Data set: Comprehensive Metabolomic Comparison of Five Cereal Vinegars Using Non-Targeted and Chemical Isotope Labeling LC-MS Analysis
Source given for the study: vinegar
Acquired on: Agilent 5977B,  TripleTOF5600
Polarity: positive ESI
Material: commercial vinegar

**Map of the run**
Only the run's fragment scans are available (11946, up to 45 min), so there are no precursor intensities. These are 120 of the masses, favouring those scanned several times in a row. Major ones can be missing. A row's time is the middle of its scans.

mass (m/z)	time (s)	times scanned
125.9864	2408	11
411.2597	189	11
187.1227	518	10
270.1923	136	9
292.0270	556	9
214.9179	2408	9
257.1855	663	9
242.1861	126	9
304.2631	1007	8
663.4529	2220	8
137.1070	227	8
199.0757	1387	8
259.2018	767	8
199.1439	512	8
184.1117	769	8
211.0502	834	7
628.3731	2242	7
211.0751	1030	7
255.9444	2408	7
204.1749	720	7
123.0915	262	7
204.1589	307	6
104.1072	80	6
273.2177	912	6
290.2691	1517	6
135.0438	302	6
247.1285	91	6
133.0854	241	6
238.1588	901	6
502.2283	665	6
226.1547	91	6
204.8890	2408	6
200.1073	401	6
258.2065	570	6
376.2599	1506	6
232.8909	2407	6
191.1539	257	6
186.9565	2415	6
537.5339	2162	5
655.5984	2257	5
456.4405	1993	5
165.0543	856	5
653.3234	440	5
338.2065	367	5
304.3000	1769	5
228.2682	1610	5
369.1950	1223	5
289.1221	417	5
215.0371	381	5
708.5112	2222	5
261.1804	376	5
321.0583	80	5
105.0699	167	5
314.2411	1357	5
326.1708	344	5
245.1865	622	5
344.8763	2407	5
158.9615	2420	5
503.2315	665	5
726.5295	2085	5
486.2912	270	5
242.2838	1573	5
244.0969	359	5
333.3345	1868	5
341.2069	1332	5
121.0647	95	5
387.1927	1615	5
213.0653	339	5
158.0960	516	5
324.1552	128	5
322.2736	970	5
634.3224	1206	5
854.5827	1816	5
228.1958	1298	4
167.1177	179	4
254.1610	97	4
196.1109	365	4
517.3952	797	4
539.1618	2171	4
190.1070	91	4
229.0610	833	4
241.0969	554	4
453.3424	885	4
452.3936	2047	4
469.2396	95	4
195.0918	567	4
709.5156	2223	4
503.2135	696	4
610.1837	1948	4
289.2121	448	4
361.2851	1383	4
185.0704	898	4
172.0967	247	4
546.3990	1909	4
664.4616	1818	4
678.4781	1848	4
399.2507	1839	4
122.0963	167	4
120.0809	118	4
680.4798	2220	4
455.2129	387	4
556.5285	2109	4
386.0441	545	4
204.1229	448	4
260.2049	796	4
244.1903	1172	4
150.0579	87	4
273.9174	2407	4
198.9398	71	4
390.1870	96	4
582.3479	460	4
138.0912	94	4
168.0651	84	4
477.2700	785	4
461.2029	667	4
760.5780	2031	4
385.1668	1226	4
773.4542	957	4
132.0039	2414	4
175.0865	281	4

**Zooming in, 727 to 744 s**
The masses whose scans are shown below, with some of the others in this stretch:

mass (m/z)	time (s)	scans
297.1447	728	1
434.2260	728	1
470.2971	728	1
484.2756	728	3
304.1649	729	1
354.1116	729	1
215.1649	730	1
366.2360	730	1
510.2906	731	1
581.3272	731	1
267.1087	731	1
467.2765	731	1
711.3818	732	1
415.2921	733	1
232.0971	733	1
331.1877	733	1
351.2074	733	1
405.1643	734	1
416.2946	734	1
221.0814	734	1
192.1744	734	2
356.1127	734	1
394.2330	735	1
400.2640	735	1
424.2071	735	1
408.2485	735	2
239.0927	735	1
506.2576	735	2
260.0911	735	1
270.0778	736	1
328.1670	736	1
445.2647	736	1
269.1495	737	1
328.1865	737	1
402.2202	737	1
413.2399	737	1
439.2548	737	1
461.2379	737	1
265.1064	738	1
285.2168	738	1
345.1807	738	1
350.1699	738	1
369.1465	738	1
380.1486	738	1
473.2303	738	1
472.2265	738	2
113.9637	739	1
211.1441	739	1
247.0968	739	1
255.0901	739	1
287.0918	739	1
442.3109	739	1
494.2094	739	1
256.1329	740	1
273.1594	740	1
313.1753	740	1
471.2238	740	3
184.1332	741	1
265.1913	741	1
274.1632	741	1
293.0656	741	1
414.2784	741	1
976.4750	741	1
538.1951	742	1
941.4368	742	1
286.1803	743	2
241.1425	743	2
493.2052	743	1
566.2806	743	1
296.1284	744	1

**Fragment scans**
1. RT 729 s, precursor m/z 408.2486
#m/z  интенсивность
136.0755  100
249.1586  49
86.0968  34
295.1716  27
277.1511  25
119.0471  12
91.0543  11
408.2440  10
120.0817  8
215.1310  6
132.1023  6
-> Tentatively Tyr-Leu-Ile, CCC(C)C(NC(=O)C(CC(C)C)NC(=O)C(N)Cc1ccc(O)cc1)C(=O)O or a related isomer (C21H33N3O5, [M+H]+). (p = 0.52).
Ranked candidates for C21H33N3O5 [M+H]+:
- Tyr-Leu-Leu, CC(C)CC(NC(=O)C(CC(C)C)NC(=O)C(N)Cc1ccc(O)cc1)C(=O)O (4%)
- Tyr-Leu-Ile, CCC(C)C(NC(=O)C(CC(C)C)NC(=O)C(N)Cc1ccc(O)cc1)C(=O)O (4%)
- Neurotensin 11-13, CCC(C)C(NC(=O)C(N)Cc1ccc(O)cc1)C(=O)NC(CC(C)C)C(=O)O (3%)
- Leu-Tyr-Ile, CCC(C)C(NC(=O)C(Cc1ccc(O)cc1)NC(=O)C(N)CC(C)C)C(=O)O (3%)
- none of these (86%)
Annotated peaks:
- 86.0968: C5H12N+
- 91.0543: C7H7+
- 119.0471: C6H5N3+•
- 120.0817: C8H10N+
- 132.1023: C6H14NO2+
- 136.0755: C8H10NO+
- 249.1586: C14H21N2O2+
- 295.1716: C20H23O2+

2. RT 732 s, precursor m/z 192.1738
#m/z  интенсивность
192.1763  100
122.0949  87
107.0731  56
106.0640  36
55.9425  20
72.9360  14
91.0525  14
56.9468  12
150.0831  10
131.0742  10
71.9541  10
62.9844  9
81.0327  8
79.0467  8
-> Tentative composition C13H22N+.

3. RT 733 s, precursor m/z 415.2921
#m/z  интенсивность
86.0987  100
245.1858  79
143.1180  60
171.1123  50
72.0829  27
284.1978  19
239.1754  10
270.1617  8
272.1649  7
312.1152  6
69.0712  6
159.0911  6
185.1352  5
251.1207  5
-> Composition C20H39N4O5+; not identified further. (p = 1.00).
Annotated peaks:
- 143.1180: C7H15N2O+
- 159.0911: C10H11N2+
- 171.1123: C8H15N2O2+
- 239.1754: C13H23N2O2+
- 245.1858: C12H25N2O3+
- 272.1649: C17H22NO2+
- 284.1978: C14H26N3O3+

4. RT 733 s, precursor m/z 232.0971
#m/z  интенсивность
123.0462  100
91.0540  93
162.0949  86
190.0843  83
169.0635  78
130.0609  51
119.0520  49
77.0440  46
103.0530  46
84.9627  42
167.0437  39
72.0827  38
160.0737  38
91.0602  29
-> Low-mass fragments fit 91.0540 C7H7+. Often a marker: 91.0540 (benzyl or tropylium); isomers are possible.

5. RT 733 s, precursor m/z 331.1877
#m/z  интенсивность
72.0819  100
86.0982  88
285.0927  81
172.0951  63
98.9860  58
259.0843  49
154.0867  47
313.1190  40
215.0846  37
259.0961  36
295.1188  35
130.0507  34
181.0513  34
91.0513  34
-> Low-mass fragments fit 130.0507 C5H8NO3+, 72.0819 C4H10N+.

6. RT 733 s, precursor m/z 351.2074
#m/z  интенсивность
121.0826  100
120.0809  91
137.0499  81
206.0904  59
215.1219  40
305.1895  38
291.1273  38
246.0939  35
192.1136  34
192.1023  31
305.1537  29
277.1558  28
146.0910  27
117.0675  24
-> Low-mass fragments fit 120.0809 C8H10N+. Often a marker: 120.0809 (phenylalanine immonium); isomers are possible.

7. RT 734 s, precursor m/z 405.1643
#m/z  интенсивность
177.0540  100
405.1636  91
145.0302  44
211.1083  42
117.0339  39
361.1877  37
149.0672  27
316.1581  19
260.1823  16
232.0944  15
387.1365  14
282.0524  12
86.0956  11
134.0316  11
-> Low-mass fragments fit 86.0956 C5H12N+.

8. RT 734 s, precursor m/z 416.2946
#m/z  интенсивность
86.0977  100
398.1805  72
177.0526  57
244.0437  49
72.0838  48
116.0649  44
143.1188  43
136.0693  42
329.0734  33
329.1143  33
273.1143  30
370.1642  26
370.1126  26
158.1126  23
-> Composition C20H39N4O5+; not identified further. The selected precursor is its M+1 isotope peak.

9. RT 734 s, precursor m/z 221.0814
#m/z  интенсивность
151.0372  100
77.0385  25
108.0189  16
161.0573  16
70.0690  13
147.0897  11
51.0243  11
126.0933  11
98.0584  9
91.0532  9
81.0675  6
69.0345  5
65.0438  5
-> Tentative composition C12H13O4+. This ion alone may not settle the call. Some main peaks are unassigned, so the spectrum may be mixed.

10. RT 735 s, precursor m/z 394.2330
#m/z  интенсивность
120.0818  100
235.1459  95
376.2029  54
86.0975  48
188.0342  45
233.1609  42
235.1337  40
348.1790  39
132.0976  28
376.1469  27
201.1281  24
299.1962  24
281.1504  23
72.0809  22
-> Low-mass fragments fit 120.0818 C8H10N+, 86.0975 C5H12N+, 72.0809 C4H10N+. Often a marker: 120.0818 (phenylalanine immonium), 86.0975 (leucine or isoleucine immonium); isomers are possible. Ranked ion formulas (unconfirmed): C20H32N3O5+, score 0.12.

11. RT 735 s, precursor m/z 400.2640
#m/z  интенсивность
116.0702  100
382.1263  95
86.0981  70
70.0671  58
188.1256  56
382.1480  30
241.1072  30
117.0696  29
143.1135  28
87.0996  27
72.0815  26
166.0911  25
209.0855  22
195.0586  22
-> Low-mass fragments fit 117.0696 C9H9+, 116.0702 C5H10NO2+, 72.0815 C4H10N+.

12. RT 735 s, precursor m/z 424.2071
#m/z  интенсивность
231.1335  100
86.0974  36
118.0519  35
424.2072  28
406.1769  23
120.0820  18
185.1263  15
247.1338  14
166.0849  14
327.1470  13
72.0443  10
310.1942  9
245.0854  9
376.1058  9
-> Tentative composition C20H30N3O7+. (p = 0.57).
Annotated peaks:
- 72.0443: C3H6NO+
- 86.0974: C5H12N+
- 118.0519: C7H6N2+•
- 120.0820: C8H10N+
- 231.1335: C10H19N2O4+
- 247.1338: C15H19O3+
- 310.1942: C19H24N3O+
- 406.1769: C20H26N2O7+•
- 424.2072: C20H30N3O7+ precursor

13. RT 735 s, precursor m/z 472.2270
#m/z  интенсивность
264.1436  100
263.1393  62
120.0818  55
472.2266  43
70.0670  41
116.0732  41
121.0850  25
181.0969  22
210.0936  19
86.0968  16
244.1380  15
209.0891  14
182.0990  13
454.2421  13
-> Low-mass fragments fit 120.0818 C8H10N+, 86.0968 C5H12N+. Often a marker: 120.0818 (phenylalanine immonium), 86.0968 (leucine or isoleucine immonium); isomers are possible.

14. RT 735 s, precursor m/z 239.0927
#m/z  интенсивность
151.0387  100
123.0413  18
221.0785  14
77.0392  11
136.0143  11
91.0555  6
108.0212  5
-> Likely formula C12H14O5 ([M+H]+, ion C12H15O5+). (p = 0.75).
Annotated peaks:
- 77.0392: C6H5+
- 91.0555: C7H7+
- 151.0387: C8H7O3+ (C4H8O2 lost)

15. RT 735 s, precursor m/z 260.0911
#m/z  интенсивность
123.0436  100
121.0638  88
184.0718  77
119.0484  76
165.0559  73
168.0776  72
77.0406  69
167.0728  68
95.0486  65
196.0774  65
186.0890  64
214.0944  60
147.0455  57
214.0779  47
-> Unassigned.

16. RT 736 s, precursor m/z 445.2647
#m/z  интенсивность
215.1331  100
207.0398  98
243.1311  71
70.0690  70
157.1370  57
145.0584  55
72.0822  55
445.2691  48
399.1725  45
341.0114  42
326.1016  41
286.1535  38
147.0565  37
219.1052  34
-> Unknown.

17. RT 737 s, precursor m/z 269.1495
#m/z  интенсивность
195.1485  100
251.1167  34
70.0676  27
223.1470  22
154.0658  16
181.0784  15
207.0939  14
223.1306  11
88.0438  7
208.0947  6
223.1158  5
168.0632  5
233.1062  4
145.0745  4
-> Ranked ion formulas (unconfirmed): C13H21N2O4+, score 0.49.

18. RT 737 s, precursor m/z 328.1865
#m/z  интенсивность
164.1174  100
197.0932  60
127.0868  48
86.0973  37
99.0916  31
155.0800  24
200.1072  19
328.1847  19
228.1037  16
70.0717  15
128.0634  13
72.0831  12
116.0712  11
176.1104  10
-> Low-mass fragments fit 116.0712 C5H10NO2+, 99.0916 C5H11N2+, 86.0973 C5H12N+. Often a marker: 86.0973 (leucine or isoleucine immonium); isomers are possible. Ranked ion formulas (unconfirmed): C15H26N3O5+, score 0.29.

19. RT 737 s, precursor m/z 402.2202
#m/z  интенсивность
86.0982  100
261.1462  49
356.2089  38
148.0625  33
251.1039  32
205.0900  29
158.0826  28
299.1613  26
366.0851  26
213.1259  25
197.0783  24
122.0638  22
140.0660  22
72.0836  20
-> No confident match or formula.

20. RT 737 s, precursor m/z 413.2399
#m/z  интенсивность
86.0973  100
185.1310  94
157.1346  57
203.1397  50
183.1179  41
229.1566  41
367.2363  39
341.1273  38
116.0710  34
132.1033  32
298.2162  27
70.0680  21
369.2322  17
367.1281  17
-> Neutral losses: CH2O2 to 367.2363. Low-mass fragments fit 157.1346 C8H17N2O+, 132.1033 C6H14NO2+, 116.0710 C5H10NO2+, 86.0973 C5H12N+. Often a marker: 86.0973 (leucine or isoleucine immonium); isomers are possible.

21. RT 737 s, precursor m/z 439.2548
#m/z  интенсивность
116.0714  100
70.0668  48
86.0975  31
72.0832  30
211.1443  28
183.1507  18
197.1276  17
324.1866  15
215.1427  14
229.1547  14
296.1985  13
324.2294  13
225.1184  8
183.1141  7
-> Likely formula C21H34N4O6 ([M+H]+, ion C21H35N4O6+). (p = 0.83).
Annotated peaks:
- 86.0975: C5H12N+
- 116.0714: C5H10NO2+
- 183.1141: C9H15N2O2+
- 183.1507: C10H19N2O+
- 197.1276: C10H17N2O2+
- 211.1443: C11H19N2O2+
- 215.1427: C15H19O+
- 225.1184: C6H17N4O5+
- 229.1547: C11H21N2O3+
- 296.1985: C15H26N3O3+
- 324.2294: C17H30N3O3+

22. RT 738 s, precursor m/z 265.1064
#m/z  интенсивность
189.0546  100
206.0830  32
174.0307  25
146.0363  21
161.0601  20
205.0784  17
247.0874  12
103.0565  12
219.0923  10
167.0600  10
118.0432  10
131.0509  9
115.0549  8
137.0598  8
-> Tentative composition C14H17O5+. This ion alone may not settle the call. (p = 0.75).
Annotated peaks:
- 115.0549: C9H7+
- 137.0598: C8H9O2+
- 146.0363: C9H6O2+•
- 161.0601: C10H9O2+
- 174.0307: C10H6O3+•
- 189.0546: C11H9O3+ (C3H8O2 lost)

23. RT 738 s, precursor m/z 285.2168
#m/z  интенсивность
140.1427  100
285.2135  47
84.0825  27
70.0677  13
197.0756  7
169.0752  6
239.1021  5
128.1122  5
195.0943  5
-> Low-mass fragments fit 140.1427 C9H18N+. Ranked ion formulas (unconfirmed): C15H29N2O3+, score 0.22.

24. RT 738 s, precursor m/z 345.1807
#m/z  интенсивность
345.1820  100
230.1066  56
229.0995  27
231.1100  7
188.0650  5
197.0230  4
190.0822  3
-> Likely formula C19H24N2O4 ([M+H]+, ion C19H25N2O4+). (p = 0.78).
Annotated peaks:
- 230.1066: C13H14N2O2+•
- 345.1820: C19H25N2O4+ precursor

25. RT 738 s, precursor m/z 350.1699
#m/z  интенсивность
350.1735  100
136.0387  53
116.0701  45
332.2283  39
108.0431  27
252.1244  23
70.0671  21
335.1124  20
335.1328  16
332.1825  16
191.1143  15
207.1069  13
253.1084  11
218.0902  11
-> Low-mass fragments fit 116.0701 C5H10NO2+.

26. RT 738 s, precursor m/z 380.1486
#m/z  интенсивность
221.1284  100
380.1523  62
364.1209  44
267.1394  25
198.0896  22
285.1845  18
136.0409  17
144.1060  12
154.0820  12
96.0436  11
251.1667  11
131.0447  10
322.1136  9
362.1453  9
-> Tentative composition C22H22NO5+.

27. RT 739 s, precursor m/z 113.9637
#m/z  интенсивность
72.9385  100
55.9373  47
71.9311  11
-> Reads as inorganic or metal-containing ion. (p = 0.80)

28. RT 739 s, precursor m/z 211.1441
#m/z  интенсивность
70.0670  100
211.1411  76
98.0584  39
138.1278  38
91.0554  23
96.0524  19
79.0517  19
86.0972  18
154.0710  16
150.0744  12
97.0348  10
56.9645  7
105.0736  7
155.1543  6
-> Low-mass fragments fit 155.1543 C9H19N2+, 138.1278 C9H16N+, 91.0554 C7H7+, 86.0972 C5H12N+. Often a marker: 91.0554 (benzyl or tropylium), 86.0972 (leucine or isoleucine immonium); isomers are possible.

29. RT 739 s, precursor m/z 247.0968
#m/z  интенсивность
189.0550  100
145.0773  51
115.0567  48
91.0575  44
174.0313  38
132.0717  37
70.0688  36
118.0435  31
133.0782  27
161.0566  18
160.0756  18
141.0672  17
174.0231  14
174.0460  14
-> Tentative composition C14H15O4+. Some main peaks are unassigned, so the spectrum may be mixed.

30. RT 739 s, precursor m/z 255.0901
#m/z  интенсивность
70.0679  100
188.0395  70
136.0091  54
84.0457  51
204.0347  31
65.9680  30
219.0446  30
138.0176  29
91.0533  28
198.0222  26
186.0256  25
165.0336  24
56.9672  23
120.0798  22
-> Low-mass fragments fit 84.0457 C4H6NO+. Often a marker: 84.0457 (glutamate or glutamine fragment); isomers are possible.

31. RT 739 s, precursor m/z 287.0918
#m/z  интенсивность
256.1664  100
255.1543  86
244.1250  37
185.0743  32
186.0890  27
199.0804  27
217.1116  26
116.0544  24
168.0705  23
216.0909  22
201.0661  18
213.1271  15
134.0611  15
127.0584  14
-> No confident match or formula.

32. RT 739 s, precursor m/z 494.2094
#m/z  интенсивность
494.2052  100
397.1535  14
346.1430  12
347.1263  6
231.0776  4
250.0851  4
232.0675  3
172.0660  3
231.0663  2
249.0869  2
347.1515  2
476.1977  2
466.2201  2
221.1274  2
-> Likely formula C24H30N4O6 ([M+Na]+, ion C24H30N4NaO6+). The selected precursor is its M+1 isotope peak. (p = 0.86)

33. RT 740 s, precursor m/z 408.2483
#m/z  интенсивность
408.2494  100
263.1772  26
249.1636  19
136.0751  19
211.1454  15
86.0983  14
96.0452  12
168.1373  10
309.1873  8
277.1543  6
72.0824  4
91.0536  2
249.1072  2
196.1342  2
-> Tentative composition C21H34N3O5+. (p = 0.72).
Annotated peaks:
- 91.0536: C7H7+
- 96.0452: C5H6NO+
- 136.0751: C8H10NO+
- 196.1342: C11H18NO2+
- 211.1454: C11H19N2O2+
- 249.1636: C19H21+
- 263.1772: C15H23N2O2+
- 277.1543: C15H21N2O3+
- 408.2494: C21H34N3O5+ precursor

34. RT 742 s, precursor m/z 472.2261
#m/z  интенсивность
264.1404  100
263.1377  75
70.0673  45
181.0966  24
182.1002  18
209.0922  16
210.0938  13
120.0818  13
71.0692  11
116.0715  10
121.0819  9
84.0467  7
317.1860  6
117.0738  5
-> Likely formula C24H30N4O6 ([M+H]+, ion C24H31N4O6+). The selected precursor is its M+1 isotope peak. (p = 0.85)

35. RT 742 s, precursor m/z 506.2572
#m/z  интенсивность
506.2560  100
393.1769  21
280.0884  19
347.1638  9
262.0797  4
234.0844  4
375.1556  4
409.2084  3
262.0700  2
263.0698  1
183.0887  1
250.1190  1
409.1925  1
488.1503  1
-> Likely formula C22H37N5O7 ([M+Na]+, ion C22H37N5NaO7+). This ion alone may not settle the call. (p = 0.84).
Annotated peaks:
- 250.1190: C12H16N3O3+
- 409.1925: C18H30N2NaO7+ (C4H7N3 lost)
- 506.2560: C22H37N5NaO7+ precursor

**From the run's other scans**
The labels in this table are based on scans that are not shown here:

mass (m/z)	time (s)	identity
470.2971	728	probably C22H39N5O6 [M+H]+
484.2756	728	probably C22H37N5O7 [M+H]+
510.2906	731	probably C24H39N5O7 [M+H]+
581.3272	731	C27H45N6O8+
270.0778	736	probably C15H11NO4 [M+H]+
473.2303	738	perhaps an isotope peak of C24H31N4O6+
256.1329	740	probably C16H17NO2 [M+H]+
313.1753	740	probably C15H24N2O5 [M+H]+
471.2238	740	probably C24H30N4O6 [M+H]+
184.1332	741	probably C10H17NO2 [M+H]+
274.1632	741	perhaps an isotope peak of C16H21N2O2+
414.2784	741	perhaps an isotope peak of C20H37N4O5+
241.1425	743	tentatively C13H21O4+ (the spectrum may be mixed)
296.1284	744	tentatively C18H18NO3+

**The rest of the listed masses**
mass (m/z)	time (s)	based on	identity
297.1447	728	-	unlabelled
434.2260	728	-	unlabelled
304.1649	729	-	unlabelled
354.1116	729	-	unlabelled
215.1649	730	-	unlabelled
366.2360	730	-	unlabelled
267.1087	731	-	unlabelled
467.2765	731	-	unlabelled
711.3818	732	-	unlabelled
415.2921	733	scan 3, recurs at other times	C20H39N4O5+ (perhaps background, or a peak's tail)
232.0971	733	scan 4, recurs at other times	unlabelled (perhaps background, or a peak's tail)
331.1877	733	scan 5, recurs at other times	unlabelled (perhaps background, or a peak's tail)
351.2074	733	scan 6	unlabelled
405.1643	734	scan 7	unlabelled
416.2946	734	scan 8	perhaps an isotope peak of C20H39N4O5+
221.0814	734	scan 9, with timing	probably [M+H-H2O]+ of the molecule that gives 239.0927 (C12H14O5)
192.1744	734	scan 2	tentatively C13H22N+
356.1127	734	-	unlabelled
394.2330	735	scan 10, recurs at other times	unlabelled (perhaps background, or a peak's tail)
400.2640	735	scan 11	unlabelled
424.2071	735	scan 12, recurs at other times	tentatively C20H30N3O7+ (perhaps background, or a peak's tail)
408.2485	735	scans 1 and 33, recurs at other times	tentatively Tyr-Leu-Ile or an isomer, C21H33N3O5 [M+H]+ (perhaps background, or a peak's tail)
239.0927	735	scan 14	probably C12H14O5 [M+H]+
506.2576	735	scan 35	probably C22H37N5O7 [M+Na]+
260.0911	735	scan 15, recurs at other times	unlabelled (perhaps background, or a peak's tail)
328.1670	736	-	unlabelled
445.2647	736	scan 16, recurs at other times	unlabelled (perhaps background, or a peak's tail)
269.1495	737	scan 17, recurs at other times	unlabelled (perhaps background, or a peak's tail)
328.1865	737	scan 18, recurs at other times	unlabelled (perhaps background, or a peak's tail)
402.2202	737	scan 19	unlabelled
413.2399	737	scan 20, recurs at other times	unlabelled (perhaps background, or a peak's tail)
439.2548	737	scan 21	probably C21H34N4O6 [M+H]+
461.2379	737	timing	probably [M+Na]+ of the molecule that gives 439.2548 (C21H34N4O6)
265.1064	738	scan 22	tentatively C14H17O5+
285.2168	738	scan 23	unlabelled
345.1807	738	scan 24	probably C19H24N2O4 [M+H]+
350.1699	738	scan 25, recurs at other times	unlabelled (perhaps background, or a peak's tail)
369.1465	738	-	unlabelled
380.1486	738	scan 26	tentatively C22H22NO5+
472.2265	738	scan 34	perhaps an isotope peak of C24H31N4O6+
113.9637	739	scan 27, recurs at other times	probably an inorganic or metal-containing ion (perhaps background, or a peak's tail)
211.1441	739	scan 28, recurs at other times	unlabelled (perhaps background, or a peak's tail)
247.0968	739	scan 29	tentatively C14H15O4+ (the spectrum may be mixed)
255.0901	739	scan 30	unlabelled
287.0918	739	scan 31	unlabelled
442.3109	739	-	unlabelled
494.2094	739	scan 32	perhaps an isotope peak of C24H30N4NaO6+
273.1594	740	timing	probably [M+NH4]+ of the molecule that gives 256.1329 (C16H17NO2)
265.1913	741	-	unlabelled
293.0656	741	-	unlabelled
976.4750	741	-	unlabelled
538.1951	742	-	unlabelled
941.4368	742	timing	probably [2M+H]+ of the molecule that gives 471.2238 (C24H30N4O6)
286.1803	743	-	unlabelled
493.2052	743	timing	probably [M+Na]+ of the molecule that gives 471.2238 (C24H30N4O6)
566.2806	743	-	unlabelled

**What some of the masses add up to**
- At 735 s, 2 masses probably come from one molecule, C12H14O5: 239.0927 [M+H]+ and 221.0814 [M+H-H2O]+.
- At 737 s, 2 masses probably come from one molecule, C21H34N4O6: 439.2548 [M+H]+ and 461.2379 [M+Na]+.
- At 740 s, 2 masses probably come from one molecule, C16H17NO2: 256.1329 [M+H]+ and 273.1594 [M+NH4]+.
- At 740 s, 3 masses probably come from one molecule, C24H30N4O6: 471.2238 [M+H]+, 493.2052 [M+Na]+ and 941.4368 [2M+H]+.